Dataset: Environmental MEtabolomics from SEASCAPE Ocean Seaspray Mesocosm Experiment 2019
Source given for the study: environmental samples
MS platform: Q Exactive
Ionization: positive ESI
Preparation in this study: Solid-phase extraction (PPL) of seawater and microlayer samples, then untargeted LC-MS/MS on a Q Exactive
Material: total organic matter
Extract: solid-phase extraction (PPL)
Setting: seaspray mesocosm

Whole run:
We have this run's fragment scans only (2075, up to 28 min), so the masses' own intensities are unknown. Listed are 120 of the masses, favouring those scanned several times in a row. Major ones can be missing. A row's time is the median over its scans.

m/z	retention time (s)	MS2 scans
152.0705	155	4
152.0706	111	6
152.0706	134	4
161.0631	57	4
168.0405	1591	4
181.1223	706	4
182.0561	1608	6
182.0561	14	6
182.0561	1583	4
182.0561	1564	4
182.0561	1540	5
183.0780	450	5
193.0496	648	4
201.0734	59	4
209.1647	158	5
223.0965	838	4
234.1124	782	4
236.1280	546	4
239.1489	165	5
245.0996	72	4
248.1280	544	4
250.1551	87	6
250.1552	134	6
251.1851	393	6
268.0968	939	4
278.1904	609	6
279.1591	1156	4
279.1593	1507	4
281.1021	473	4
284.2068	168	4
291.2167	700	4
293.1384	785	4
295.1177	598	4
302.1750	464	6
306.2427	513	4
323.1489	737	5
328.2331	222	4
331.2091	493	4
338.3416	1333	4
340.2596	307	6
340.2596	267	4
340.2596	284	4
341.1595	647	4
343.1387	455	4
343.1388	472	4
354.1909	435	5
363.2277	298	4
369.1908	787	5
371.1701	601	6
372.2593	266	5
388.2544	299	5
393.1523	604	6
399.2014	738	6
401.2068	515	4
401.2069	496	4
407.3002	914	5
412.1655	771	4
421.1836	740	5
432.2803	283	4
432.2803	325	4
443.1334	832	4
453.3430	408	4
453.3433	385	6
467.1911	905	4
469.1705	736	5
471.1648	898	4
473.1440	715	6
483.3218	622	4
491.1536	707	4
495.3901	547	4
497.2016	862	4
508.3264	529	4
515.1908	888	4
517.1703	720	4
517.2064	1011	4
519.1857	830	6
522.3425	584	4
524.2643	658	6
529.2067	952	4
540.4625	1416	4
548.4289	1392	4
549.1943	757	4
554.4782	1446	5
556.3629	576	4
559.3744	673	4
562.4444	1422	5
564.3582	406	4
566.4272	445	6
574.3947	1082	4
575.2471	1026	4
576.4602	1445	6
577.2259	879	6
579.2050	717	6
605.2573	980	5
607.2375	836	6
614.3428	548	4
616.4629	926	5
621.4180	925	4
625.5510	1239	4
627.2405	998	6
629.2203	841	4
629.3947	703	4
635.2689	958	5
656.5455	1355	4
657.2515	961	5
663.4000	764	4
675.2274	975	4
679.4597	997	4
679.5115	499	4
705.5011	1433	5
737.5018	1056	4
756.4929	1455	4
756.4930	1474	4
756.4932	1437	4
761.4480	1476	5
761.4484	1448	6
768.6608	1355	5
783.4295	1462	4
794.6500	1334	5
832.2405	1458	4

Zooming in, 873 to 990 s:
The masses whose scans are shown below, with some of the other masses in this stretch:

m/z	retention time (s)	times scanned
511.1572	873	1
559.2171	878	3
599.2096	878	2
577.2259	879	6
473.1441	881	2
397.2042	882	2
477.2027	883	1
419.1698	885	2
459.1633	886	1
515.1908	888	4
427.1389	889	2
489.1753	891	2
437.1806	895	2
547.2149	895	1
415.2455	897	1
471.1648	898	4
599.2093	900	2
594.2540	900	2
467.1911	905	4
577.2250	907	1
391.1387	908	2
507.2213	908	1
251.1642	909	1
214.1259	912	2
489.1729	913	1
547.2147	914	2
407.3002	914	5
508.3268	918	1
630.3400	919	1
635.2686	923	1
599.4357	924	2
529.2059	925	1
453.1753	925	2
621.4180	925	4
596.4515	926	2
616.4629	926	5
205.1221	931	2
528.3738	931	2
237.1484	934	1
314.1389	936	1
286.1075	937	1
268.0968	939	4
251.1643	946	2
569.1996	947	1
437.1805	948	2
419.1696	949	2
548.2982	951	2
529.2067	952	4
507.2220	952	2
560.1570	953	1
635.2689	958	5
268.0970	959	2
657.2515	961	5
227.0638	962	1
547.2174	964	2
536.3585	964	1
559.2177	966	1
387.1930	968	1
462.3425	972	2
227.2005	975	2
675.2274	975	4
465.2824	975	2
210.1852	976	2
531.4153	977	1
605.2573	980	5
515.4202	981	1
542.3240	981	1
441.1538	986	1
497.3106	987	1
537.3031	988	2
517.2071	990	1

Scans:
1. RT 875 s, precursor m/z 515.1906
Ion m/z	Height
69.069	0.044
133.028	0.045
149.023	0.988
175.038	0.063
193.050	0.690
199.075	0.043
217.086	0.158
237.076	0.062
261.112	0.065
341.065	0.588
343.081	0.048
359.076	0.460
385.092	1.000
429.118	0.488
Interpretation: Ion formula probably C27H31O10+. (p = 0.55).
Peak assignments: 69.069 C5H9+; 133.028 C8H5O2+; 149.023 C8H5O3+; 175.038 C10H7O3+; 193.050 C10H9O4+; 199.075 C13H11O2+; 217.086 C13H13O3+; 237.076 C12H13O5+; 261.112 C15H17O4+; 341.065 C18H13O7+; 343.081 C18H15O7+; 359.076 C18H15O8+; 385.092 C20H17O8+; 429.118 C22H21O9+ (loss of C5H10O)

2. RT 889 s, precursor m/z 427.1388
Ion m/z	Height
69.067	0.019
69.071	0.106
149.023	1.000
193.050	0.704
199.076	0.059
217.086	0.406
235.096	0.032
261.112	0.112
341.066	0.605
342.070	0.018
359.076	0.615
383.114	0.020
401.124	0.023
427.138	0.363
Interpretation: Likely formula C23H22O8 ([M+H]+, ion C23H23O8+). (p = 0.82).
Peak assignments: 69.071 C5H9+; 149.023 C8H5O3+; 193.050 C10H9O4+; 199.076 C13H11O2+; 217.086 C13H13O3+; 261.112 C15H17O4+; 341.066 C18H13O7+ (loss of C5H10O); 359.076 C18H15O8+ (loss of C5H8); 427.138 C23H23O8+ precursor

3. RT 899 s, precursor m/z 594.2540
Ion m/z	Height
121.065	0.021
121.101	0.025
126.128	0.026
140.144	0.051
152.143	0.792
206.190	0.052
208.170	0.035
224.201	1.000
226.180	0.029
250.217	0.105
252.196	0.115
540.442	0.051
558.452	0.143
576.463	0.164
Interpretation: Ion formula C29H40NO12+; adduct and structure open. Another ion of the same compound would help confirm this. (p = 0.93).
Peak assignments: 152.143 C10H18N+; 206.190 C14H24N+; 224.201 C14H26NO+; 250.217 C16H28NO+; 252.196 C15H26NO2+

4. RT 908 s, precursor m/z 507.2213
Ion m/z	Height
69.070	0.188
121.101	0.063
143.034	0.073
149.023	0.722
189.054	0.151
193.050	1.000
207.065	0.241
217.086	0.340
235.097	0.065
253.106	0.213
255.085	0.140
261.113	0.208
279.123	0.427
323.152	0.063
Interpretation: Ion formula probably C26H35O10+. (p = 0.75).
Peak assignments: 69.070 C5H9+; 121.101 C9H13+; 143.034 C6H7O4+; 149.023 C8H5O3+; 189.054 C11H9O3+; 193.050 C10H9O4+; 207.065 C11H11O4+; 217.086 C13H13O3+; 235.097 C13H15O4+; 253.106 C13H17O5+; 261.113 C15H17O4+; 279.123 C15H19O5+

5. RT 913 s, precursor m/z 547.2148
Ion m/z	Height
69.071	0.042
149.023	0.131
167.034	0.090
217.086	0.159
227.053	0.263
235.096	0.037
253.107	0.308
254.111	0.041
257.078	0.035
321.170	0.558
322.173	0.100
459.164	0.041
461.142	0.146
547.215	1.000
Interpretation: Likely formula C26H36O11 ([M+Na]+, ion C26H36NaO11+). (p = 0.82).
Peak assignments: 69.071 C5H9+; 149.023 C8H5O3+; 167.034 C8H7O4+; 217.086 C13H13O3+; 227.053 C8H12NaO6+; 235.096 C13H15O4+; 253.107 C13H17O5+; 257.078 C13H14NaO4+; 321.170 C18H25O5+; 461.142 C21H26NaO10+ (loss of C5H10O); 547.215 C26H36NaO11+ precursor

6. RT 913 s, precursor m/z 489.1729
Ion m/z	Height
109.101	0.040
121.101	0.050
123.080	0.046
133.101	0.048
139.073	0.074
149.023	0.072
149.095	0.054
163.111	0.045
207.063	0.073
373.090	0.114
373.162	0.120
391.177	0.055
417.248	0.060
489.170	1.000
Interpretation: Likely formula C23H30O10 ([M+Na]+, ion C23H30NaO10+). (p = 0.88).
Peak assignments: 109.101 C8H13+; 121.101 C9H13+; 123.080 C8H11O+; 133.101 C10H13+; 139.073 C6H12NaO2+; 149.023 C8H5O3+; 163.111 C11H15O+; 207.063 C9H12NaO4+; 373.090 C17H18NaO8+; 373.162 C19H26NaO6+; 489.170 C23H30NaO10+ precursor

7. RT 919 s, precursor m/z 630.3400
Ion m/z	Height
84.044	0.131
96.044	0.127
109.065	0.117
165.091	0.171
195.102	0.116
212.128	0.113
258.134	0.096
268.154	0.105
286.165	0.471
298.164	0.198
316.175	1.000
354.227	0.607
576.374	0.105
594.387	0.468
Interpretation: By mass alone: 165.091 C10H13O2+, 109.065 C7H9O+, 96.044 C5H6NO+, 84.044 C4H6NO+. Ranked ion formulas (unconfirmed): C31H53NO10P+, score 0.23. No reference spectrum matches.

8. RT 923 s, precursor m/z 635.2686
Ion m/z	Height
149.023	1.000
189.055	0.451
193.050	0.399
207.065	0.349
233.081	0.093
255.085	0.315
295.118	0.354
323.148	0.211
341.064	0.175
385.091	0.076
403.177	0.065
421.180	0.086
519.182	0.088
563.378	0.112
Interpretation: Likely formula C32H42O13 ([M+H]+, ion C32H43O13+). Another ion of the same compound would help confirm this. (p = 0.85).
Peak assignments: 149.023 C8H5O3+; 189.055 C11H9O3+; 193.050 C10H9O4+; 207.065 C11H11O4+; 233.081 C13H13O4+; 295.118 C15H19O6+; 323.148 C17H23O6+; 341.064 C18H13O7+; 385.091 C20H17O8+

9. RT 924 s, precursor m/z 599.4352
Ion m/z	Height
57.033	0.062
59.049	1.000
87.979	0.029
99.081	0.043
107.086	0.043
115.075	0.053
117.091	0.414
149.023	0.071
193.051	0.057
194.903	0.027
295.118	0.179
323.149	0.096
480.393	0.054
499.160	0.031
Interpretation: Tentatively PPG (10), CC(O)COC(C)COC(C)COC(C)COC(C)COC(C)COC(C)COC(C)COC(C)COC(C)CO (C30H62O11, [M+H]+). (p = 0.70). Likely class: Organooxygen compounds.
Chance of each structure for C30H62O11 [M+H]+: PPG (10), CC(O)COC(C)COC(C)COC(C)COC(C)COC(C)COC(C)COC(C)COC(C)COC(C)CO: 0.70; CC(O)COC(C)COC(C)COC(C)COC(C)COCC(C)OCC(C)OCC(C)OCC(C)OCC(C)O: 0.05; something else: 0.25
Peak assignments: 57.033 C3H5O+; 59.049 C3H7O+; 99.081 C6H11O+; 107.086 C8H11+; 115.075 C6H11O2+; 117.091 C6H13O2+; 149.023 C8H5O3+

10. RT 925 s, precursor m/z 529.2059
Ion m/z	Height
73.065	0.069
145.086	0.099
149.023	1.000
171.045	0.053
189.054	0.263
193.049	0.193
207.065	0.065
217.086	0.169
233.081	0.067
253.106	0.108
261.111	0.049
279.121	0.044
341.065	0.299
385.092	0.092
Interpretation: Ion formula probably C28H33O10+. (p = 0.75).
Peak assignments: 73.065 C4H9O+; 145.086 C7H13O3+; 149.023 C8H5O3+; 171.045 C11H7O2+; 189.054 C11H9O3+; 193.049 C10H9O4+; 207.065 C11H11O4+; 217.086 C13H13O3+; 233.081 C13H13O4+; 253.106 C13H17O5+; 341.065 C18H13O7+; 385.092 C20H17O8+

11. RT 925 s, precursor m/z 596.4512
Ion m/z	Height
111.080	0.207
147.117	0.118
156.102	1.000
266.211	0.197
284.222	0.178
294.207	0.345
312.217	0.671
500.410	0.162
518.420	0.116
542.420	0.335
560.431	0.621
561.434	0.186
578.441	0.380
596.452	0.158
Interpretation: Ion formula C34H62NO7+; adduct and structure open. (p = 0.91).
Peak assignments: 111.080 C7H11O+; 147.117 C11H15+; 156.102 C8H14NO2+; 266.211 C16H28NO2+; 284.222 C16H30NO3+; 294.207 C17H28NO3+; 312.217 C17H30NO4+; 500.410 C32H54NO3+; 518.420 C32H56NO4+ (loss of C2H6O3); 542.420 C34H56NO4+ (loss of 3 H2O); 560.431 C34H58NO5+ (loss of 2 H2O); 578.441 C34H60NO6+ (loss of H2O); 596.452 C34H62NO7+ precursor

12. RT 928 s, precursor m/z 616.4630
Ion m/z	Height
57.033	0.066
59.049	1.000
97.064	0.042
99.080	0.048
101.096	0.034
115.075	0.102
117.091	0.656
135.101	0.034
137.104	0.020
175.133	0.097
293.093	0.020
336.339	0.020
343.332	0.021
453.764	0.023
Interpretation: Appears at about the same time as scan 9, and together they fit one molecule, C30H62O11, as [M+H]+ there and [M+NH4]+ here. Likely PPG (10), CC(O)COC(C)COC(C)COC(C)COC(C)COC(C)COC(C)COC(C)COC(C)COC(C)CO (C30H62O11, [M+NH4]+). (p = 0.80). Likely class: Organooxygen compounds.
Chance of each structure for C30H62O11 [M+NH4]+: PPG (10), CC(O)COC(C)COC(C)COC(C)COC(C)COC(C)COC(C)COC(C)COC(C)COC(C)CO: 0.80; CC(O)COC(C)COC(C)COC(C)COC(C)COCC(C)OCC(C)OCC(C)OCC(C)OCC(C)O: 0.06; something else: 0.14
Peak assignments: 57.033 C3H5O+; 59.049 C3H7O+; 97.064 C6H9O+; 99.080 C6H11O+; 115.075 C6H11O2+; 117.091 C6H13O2+; 175.133 C9H19O3+

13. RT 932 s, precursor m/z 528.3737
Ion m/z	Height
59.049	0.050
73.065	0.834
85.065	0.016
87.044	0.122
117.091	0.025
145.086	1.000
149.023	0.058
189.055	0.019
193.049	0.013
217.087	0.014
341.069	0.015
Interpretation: Likely formula C25H50O10 ([M+NH4]+, ion C25H54NO10+). (p = 0.84).
Peak assignments: 59.049 C3H7O+; 73.065 C4H9O+; 87.044 C4H7O2+; 145.086 C7H13O3+; 149.023 C8H5O3+

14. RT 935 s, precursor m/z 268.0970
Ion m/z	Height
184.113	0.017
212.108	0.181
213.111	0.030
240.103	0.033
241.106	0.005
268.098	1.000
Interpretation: Ion formula C16H14NO3+; adduct and structure open. (p = 0.99). Likely class: Coumarins and derivatives.
Peak assignments: 184.113 C13H14N+ (loss of C3O3); 212.108 C14H14NO+ (loss of C2O2); 240.103 C15H14NO2+ (loss of CO); 268.098 C16H14NO3+ precursor

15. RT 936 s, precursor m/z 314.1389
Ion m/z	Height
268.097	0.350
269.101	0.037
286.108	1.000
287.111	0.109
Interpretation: Likely Coumarin 314, CCOC(=O)c1cc2cc3c4c(c2oc1=O)CCCN4CCC3 (C18H19NO4, [M+H]+). (p = 0.86). Likely class: Coumarins and derivatives.
Chance of each structure for C18H19NO4 [M+H]+: Coumarin 314, CCOC(=O)c1cc2cc3c4c(c2oc1=O)CCCN4CCC3: 0.86; something else: 0.14
Peak assignments: 268.097 C16H14NO3+ (loss of C2H6O); 286.108 C16H16NO4+ (loss of C2H4)

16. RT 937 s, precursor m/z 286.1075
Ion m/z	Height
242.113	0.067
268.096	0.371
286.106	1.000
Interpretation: Tentatively Coumarin 343, O=C(O)c1cc2cc3c4c(c2oc1=O)CCCN4CCC3 (C16H15NO4, [M+H]+). (p = 0.56).
Chance of each structure for C16H15NO4 [M+H]+: Coumarin 343, O=C(O)c1cc2cc3c4c(c2oc1=O)CCCN4CCC3: 0.56; something else: 0.44
Peak assignments: 268.096 C16H14NO3+ (loss of H2O); 286.106 C16H16NO4+ precursor

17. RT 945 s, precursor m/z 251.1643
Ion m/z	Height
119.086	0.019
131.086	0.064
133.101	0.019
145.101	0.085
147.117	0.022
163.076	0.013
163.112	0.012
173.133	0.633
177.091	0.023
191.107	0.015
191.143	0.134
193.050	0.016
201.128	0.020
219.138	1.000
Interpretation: Ion formula C15H23O3+; adduct and structure open. (p = 1.00).
Peak assignments: 131.086 C10H11+; 145.101 C11H13+; 173.133 C13H17+ (loss of C2H6O3); 191.143 C13H19O+ (loss of C2H4O2); 219.138 C14H19O2+ (loss of CH4O)

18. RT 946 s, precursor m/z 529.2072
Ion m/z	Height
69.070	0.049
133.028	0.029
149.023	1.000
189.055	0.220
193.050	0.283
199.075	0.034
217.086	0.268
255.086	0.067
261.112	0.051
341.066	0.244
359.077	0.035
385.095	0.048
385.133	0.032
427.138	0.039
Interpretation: Ion formula probably C28H33O10+. (p = 0.75).
Peak assignments: 69.070 C5H9+; 149.023 C8H5O3+; 189.055 C11H9O3+; 193.050 C10H9O4+; 217.086 C13H13O3+; 255.086 C12H15O6+; 261.112 C15H17O4+; 341.066 C18H13O7+

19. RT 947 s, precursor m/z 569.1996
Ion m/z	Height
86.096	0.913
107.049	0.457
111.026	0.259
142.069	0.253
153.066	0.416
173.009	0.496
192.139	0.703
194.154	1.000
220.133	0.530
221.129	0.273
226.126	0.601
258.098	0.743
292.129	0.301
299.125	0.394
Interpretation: By mass alone: 153.066 C7H9N2O2+, 107.049 C7H7O+, 86.096 C5H12N+. Possible markers: 86.096 (leucine or isoleucine immonium). Ranked ion formulas (unconfirmed): C27H33N6O4S2+, score 0.09. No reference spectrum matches.

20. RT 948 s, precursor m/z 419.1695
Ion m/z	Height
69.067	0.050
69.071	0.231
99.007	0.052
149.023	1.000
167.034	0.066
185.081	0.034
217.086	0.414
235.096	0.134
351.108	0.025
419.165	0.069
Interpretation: Ion formula probably C22H27O8+. (p = 0.66).
Peak assignments: 69.071 C5H9+; 99.007 C4H3O3+; 149.023 C8H5O3+; 167.034 C8H7O4+; 217.086 C13H13O3+; 235.096 C13H15O4+; 419.165 C22H27O8+ precursor

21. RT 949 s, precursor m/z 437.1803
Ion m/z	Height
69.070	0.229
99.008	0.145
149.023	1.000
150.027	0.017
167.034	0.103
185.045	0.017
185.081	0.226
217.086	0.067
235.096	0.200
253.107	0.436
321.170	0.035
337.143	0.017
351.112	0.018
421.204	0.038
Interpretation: Ion formula C22H29O9+; adduct and structure open. (p = 0.94).
Chance of each structure for C22H28O9 [M+H]+: CC(C)(CO)COC(=O)c1ccc(C(=O)OCC(C)(C)COC(=O)C=CC(=O)O)cc1 (in silico): 0.13; something else: 0.87
Peak assignments: 69.070 C5H9+; 99.008 C4H3O3+; 149.023 C8H5O3+; 167.034 C8H7O4+; 185.081 C9H13O4+; 217.086 C13H13O3+; 235.096 C13H15O4+; 253.107 C13H17O5+

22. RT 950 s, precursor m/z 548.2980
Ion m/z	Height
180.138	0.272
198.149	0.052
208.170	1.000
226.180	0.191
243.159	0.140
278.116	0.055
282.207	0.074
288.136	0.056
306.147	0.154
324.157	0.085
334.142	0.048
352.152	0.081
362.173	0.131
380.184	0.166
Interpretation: Tentatively LDGCC 18:4, CCC=CCC=CCC=CCC=CCCCCC(=O)OCC(O)COC(OCC[N+](C)(C)C)C(=O)[O-] or a related isomer (C28H47NO7, [M+K]+). Another ion of the same compound would help confirm this. (p = 0.52).
Peak assignments: 180.138 C11H18NO+; 198.149 C11H20NO2+; 208.170 C13H22NO+; 226.180 C13H24NO2+; 243.159 C13H23O4+; 278.116 C13H21KNO3+; 282.207 C16H28NO3+; 288.136 C15H23KNO2+; 306.147 C15H25KNO3+; 324.157 C15H27KNO4+; 334.142 C16H25KNO4+; 352.152 C16H27KNO5+; 362.173 C18H29KNO4+; 380.184 C18H31KNO5+

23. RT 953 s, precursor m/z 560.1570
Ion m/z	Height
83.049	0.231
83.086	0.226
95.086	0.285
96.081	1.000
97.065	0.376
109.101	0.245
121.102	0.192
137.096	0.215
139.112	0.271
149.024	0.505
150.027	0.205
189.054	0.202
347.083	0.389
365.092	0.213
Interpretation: By mass alone: 139.112 C9H15O+, 137.096 C9H13O+, 121.102 C9H13+, 109.101 C8H13+, 97.065 C6H9O+, 96.081 C6H10N+, 95.086 C7H11+, 83.086 C6H11+, 83.049 C5H7O+. Formula: undetermined. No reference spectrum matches.

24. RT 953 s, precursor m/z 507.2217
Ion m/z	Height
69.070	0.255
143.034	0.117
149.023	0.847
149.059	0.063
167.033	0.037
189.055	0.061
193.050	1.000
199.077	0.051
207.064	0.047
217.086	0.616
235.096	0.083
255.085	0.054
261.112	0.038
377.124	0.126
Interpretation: Likely formula C26H34O10 ([M+H]+, ion C26H35O10+). (p = 0.73).
Peak assignments: 69.070 C5H9+; 143.034 C6H7O4+; 149.023 C8H5O3+; 149.059 C9H9O2+; 189.055 C11H9O3+; 193.050 C10H9O4+; 207.064 C11H11O4+; 217.086 C13H13O3+; 235.096 C13H15O4+

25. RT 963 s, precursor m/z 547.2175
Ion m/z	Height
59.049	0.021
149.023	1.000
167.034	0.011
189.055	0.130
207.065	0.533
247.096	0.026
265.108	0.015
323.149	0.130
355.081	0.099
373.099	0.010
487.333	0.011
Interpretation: Ion formula probably C28H35O11+. (p = 0.58).
Peak assignments: 149.023 C8H5O3+; 189.055 C11H9O3+; 207.065 C11H11O4+; 323.149 C17H23O6+; 355.081 C19H15O7+

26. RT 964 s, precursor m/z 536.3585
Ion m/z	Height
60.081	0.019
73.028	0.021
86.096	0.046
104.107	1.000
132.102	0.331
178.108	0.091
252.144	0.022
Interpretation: Level 4: C30H50NO7+.
Peak assignments: 86.096 C5H12N+; 104.107 C5H14NO+; 132.102 C6H14NO2+; 178.108 C7H16NO4+

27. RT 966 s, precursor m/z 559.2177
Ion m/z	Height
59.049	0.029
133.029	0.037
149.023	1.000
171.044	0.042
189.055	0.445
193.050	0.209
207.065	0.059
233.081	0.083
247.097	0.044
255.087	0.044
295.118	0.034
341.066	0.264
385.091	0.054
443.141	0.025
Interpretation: Ion formula probably C29H35O11+. (p = 0.68).
Peak assignments: 149.023 C8H5O3+; 171.044 C11H7O2+; 189.055 C11H9O3+; 193.050 C10H9O4+; 207.065 C11H11O4+; 233.081 C13H13O4+; 247.097 C14H15O4+; 255.087 C12H15O6+; 341.066 C18H13O7+; 385.091 C20H17O8+

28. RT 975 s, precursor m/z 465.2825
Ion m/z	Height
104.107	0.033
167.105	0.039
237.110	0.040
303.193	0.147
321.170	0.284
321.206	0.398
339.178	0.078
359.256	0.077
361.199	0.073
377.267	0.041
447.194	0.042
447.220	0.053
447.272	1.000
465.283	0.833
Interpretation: Likely formula C24H42O7 ([M+Na]+, ion C24H42NaO7+). (p = 0.98).
Peak assignments: 237.110 C11H18NaO4+; 303.193 C17H28NaO3+; 321.206 C19H29O4+; 339.178 C16H28NaO6+; 359.256 C21H36NaO3+; 361.199 C19H30NaO5+; 377.267 C21H38NaO4+ (loss of C3H4O3); 447.272 C24H40NaO6+ (loss of H2O); 465.283 C24H42NaO7+ precursor

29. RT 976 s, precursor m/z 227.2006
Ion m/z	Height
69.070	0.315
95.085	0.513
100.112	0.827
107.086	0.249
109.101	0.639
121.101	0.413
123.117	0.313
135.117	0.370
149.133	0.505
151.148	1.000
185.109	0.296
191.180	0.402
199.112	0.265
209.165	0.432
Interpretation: Likely formula C14H26O2 ([M+H]+, ion C14H27O2+). (p = 0.91).
Peak assignments: 69.070 C5H9+; 95.085 C7H11+; 107.086 C8H11+; 109.101 C8H13+; 121.101 C9H13+; 123.117 C9H15+; 149.133 C11H17+; 151.148 C11H19+ (loss of C3H8O2); 191.180 C14H23+ (loss of 2 H2O)

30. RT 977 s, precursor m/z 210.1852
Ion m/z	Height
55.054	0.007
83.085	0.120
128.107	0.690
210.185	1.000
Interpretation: Ion formula C13H24NO+; adduct and structure open. (p = 1.00).
Chance of each structure for C13H23NO [M+H]+: N,N-dicyclohexylformamide, O=CN(C1CCCCC1)C1CCCCC1: 0.22; N-cyclohexylcyclohexanecarboxamide, O=C(NC1CCCCC1)C1CCCCC1: 0.05; something else: 0.73
Peak assignments: 83.085 C6H11+; 128.107 C7H14NO+ (loss of C6H10); 210.185 C13H24NO+ precursor

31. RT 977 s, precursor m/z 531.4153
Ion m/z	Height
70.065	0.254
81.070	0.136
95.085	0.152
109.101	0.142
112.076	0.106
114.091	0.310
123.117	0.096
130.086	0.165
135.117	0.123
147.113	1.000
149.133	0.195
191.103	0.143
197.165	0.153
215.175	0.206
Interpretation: Ion formula C32H55N2O4+; adduct and structure open. (p = 0.95). Likely class: Prenol lipids.
Peak assignments: 70.065 C4H8N+; 81.070 C6H9+; 95.085 C7H11+; 109.101 C8H13+; 112.076 C6H10NO+; 114.091 C6H12NO+; 123.117 C9H15+; 130.086 C6H12NO2+; 135.117 C10H15+; 147.113 C6H15N2O2+; 149.133 C11H17+; 191.103 C7H15N2O4+; 197.165 C11H21N2O+; 215.175 C11H23N2O2+

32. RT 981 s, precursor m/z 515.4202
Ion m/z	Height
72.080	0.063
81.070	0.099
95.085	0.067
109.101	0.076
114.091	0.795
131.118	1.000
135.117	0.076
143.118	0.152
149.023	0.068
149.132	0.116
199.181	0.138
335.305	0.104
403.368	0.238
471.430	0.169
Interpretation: Likely formula C32H54N2O3 ([M+H]+, ion C32H55N2O3+). (p = 0.92). Likely class: Prenol lipids.
Peak assignments: 72.080 C4H10N+; 81.070 C6H9+; 95.085 C7H11+; 109.101 C8H13+; 114.091 C6H12NO+; 131.118 C6H15N2O+; 135.117 C10H15+; 143.118 C7H15N2O+; 149.023 C8H5O3+; 149.132 C11H17+; 199.181 C11H23N2O+; 335.305 C21H39N2O+; 403.368 C26H47N2O+; 471.430 C31H55N2O+ (loss of CO2)

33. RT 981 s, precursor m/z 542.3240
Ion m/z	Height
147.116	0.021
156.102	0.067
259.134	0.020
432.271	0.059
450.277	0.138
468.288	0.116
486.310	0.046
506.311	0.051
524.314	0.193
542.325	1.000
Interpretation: Level 4: C28H48NO7P | [M+H]+.
Peak assignments: 147.116 C11H15+; 156.102 C8H14NO2+; 259.134 C16H19O3+; 450.277 C25H41NO4P+ (loss of C3H8O3); 468.288 C25H43NO5P+ (loss of C3H6O2); 486.310 C26H47O6P+•; 524.314 C28H47NO6P+ (loss of H2O); 542.325 C28H49NO7P+ precursor

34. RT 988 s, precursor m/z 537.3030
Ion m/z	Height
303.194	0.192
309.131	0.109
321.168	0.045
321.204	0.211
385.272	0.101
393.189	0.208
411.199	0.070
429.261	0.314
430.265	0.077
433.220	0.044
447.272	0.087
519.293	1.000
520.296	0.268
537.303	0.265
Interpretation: Likely formula C27H46O9 ([M+Na]+, ion C27H46NaO9+). (p = 0.98).
Peak assignments: 309.131 C14H22NaO6+; 321.204 C17H30NaO4+; 385.272 C23H38NaO3+; 393.189 C19H30NaO7+; 411.199 C19H32NaO8+; 429.261 C24H38NaO5+; 433.220 C22H34NaO7+; 447.272 C24H40NaO6+ (loss of C3H6O3); 519.293 C27H44NaO8+ (loss of H2O); 537.303 C27H46NaO9+ precursor

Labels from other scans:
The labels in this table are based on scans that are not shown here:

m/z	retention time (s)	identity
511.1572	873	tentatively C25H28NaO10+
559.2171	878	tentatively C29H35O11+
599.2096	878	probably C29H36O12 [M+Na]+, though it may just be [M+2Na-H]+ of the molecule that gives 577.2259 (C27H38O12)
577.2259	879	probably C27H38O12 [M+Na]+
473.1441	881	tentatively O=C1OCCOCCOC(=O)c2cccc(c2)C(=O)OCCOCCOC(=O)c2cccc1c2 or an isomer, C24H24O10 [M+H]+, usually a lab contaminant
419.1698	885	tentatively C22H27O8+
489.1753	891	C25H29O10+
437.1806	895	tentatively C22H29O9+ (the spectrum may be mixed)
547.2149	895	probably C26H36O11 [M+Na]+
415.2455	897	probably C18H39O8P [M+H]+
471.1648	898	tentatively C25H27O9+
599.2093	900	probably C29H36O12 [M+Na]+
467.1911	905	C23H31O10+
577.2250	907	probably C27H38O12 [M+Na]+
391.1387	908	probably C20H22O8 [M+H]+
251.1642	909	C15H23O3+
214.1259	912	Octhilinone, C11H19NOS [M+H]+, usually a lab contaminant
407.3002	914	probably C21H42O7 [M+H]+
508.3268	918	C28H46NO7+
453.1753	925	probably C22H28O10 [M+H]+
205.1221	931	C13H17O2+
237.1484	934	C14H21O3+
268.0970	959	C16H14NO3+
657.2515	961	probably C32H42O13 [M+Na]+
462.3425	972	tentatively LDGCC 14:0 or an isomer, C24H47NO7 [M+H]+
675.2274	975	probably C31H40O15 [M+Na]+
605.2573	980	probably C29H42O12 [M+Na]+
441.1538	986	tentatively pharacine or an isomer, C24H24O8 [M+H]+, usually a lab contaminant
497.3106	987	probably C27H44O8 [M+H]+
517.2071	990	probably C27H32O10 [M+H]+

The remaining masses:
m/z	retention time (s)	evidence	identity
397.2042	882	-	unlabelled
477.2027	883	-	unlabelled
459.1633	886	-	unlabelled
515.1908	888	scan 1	tentatively C27H31O10+
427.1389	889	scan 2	probably C23H22O8 [M+H]+
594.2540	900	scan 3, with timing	probably [M+NH4]+ of the molecule that gives 599.2093 (C29H36O12)
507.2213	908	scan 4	tentatively C26H35O10+
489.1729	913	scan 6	probably C23H30O10 [M+Na]+
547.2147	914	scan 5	probably C26H36O11 [M+Na]+
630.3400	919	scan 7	unlabelled
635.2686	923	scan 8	probably C32H42O13 [M+H]+
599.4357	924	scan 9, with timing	probably [M+H]+ of the molecule that gives 616.4629 (likely PPG (10)), usually a lab contaminant
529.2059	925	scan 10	tentatively C28H33O10+
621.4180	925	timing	probably [M+Na]+ of the molecule that gives 616.4629 (likely PPG (10)), usually a lab contaminant
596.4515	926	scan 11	C34H62NO7+
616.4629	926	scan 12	likely PPG (10), C30H62O11 [M+NH4]+, usually a lab contaminant
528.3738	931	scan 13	probably C25H50O10 [M+NH4]+
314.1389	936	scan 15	likely Coumarin 314, C18H19NO4 [M+H]+, usually a lab contaminant
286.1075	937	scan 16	tentatively Coumarin 343, C16H15NO4 [M+H]+, usually a lab contaminant
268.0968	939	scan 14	C16H14NO3+
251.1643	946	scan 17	C15H23O3+
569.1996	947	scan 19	unlabelled
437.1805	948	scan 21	C22H29O9+
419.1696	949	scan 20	tentatively C22H27O8+
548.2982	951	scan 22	tentatively LDGCC 18:4 or an isomer, C28H47NO7 [M+K]+
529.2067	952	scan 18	tentatively C28H33O10+
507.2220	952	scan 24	probably C26H34O10 [M+H]+
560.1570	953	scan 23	unlabelled
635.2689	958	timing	probably [M+H]+ of the molecule that gives 657.2515 (C32H42O13)
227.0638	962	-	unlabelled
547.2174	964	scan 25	tentatively C28H35O11+
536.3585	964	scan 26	C30H50NO7+
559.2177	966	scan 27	tentatively C29H35O11+
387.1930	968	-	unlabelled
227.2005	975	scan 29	probably C14H26O2 [M+H]+
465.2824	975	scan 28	probably C24H42O7 [M+Na]+
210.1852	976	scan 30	C13H24NO+
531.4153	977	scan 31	C32H55N2O4+
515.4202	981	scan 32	probably C32H54N2O3 [M+H]+
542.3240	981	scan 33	probably C28H48NO7P [M+H]+
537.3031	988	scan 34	probably C27H46O9 [M+Na]+

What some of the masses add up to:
- At 900 s, 2 masses probably come from one molecule, C29H36O12: 599.2093 [M+Na]+ and 594.2540 [M+NH4]+.
- At 926 s, 3 masses probably come from one molecule, likely PPG (10) (C30H62O11), usually a lab contaminant: 616.4629 [M+NH4]+, 599.4357 [M+H]+ and 621.4180 [M+Na]+.
- At 961 s, 2 masses probably come from one molecule, C32H42O13: 657.2515 [M+Na]+ and 635.2689 [M+H]+.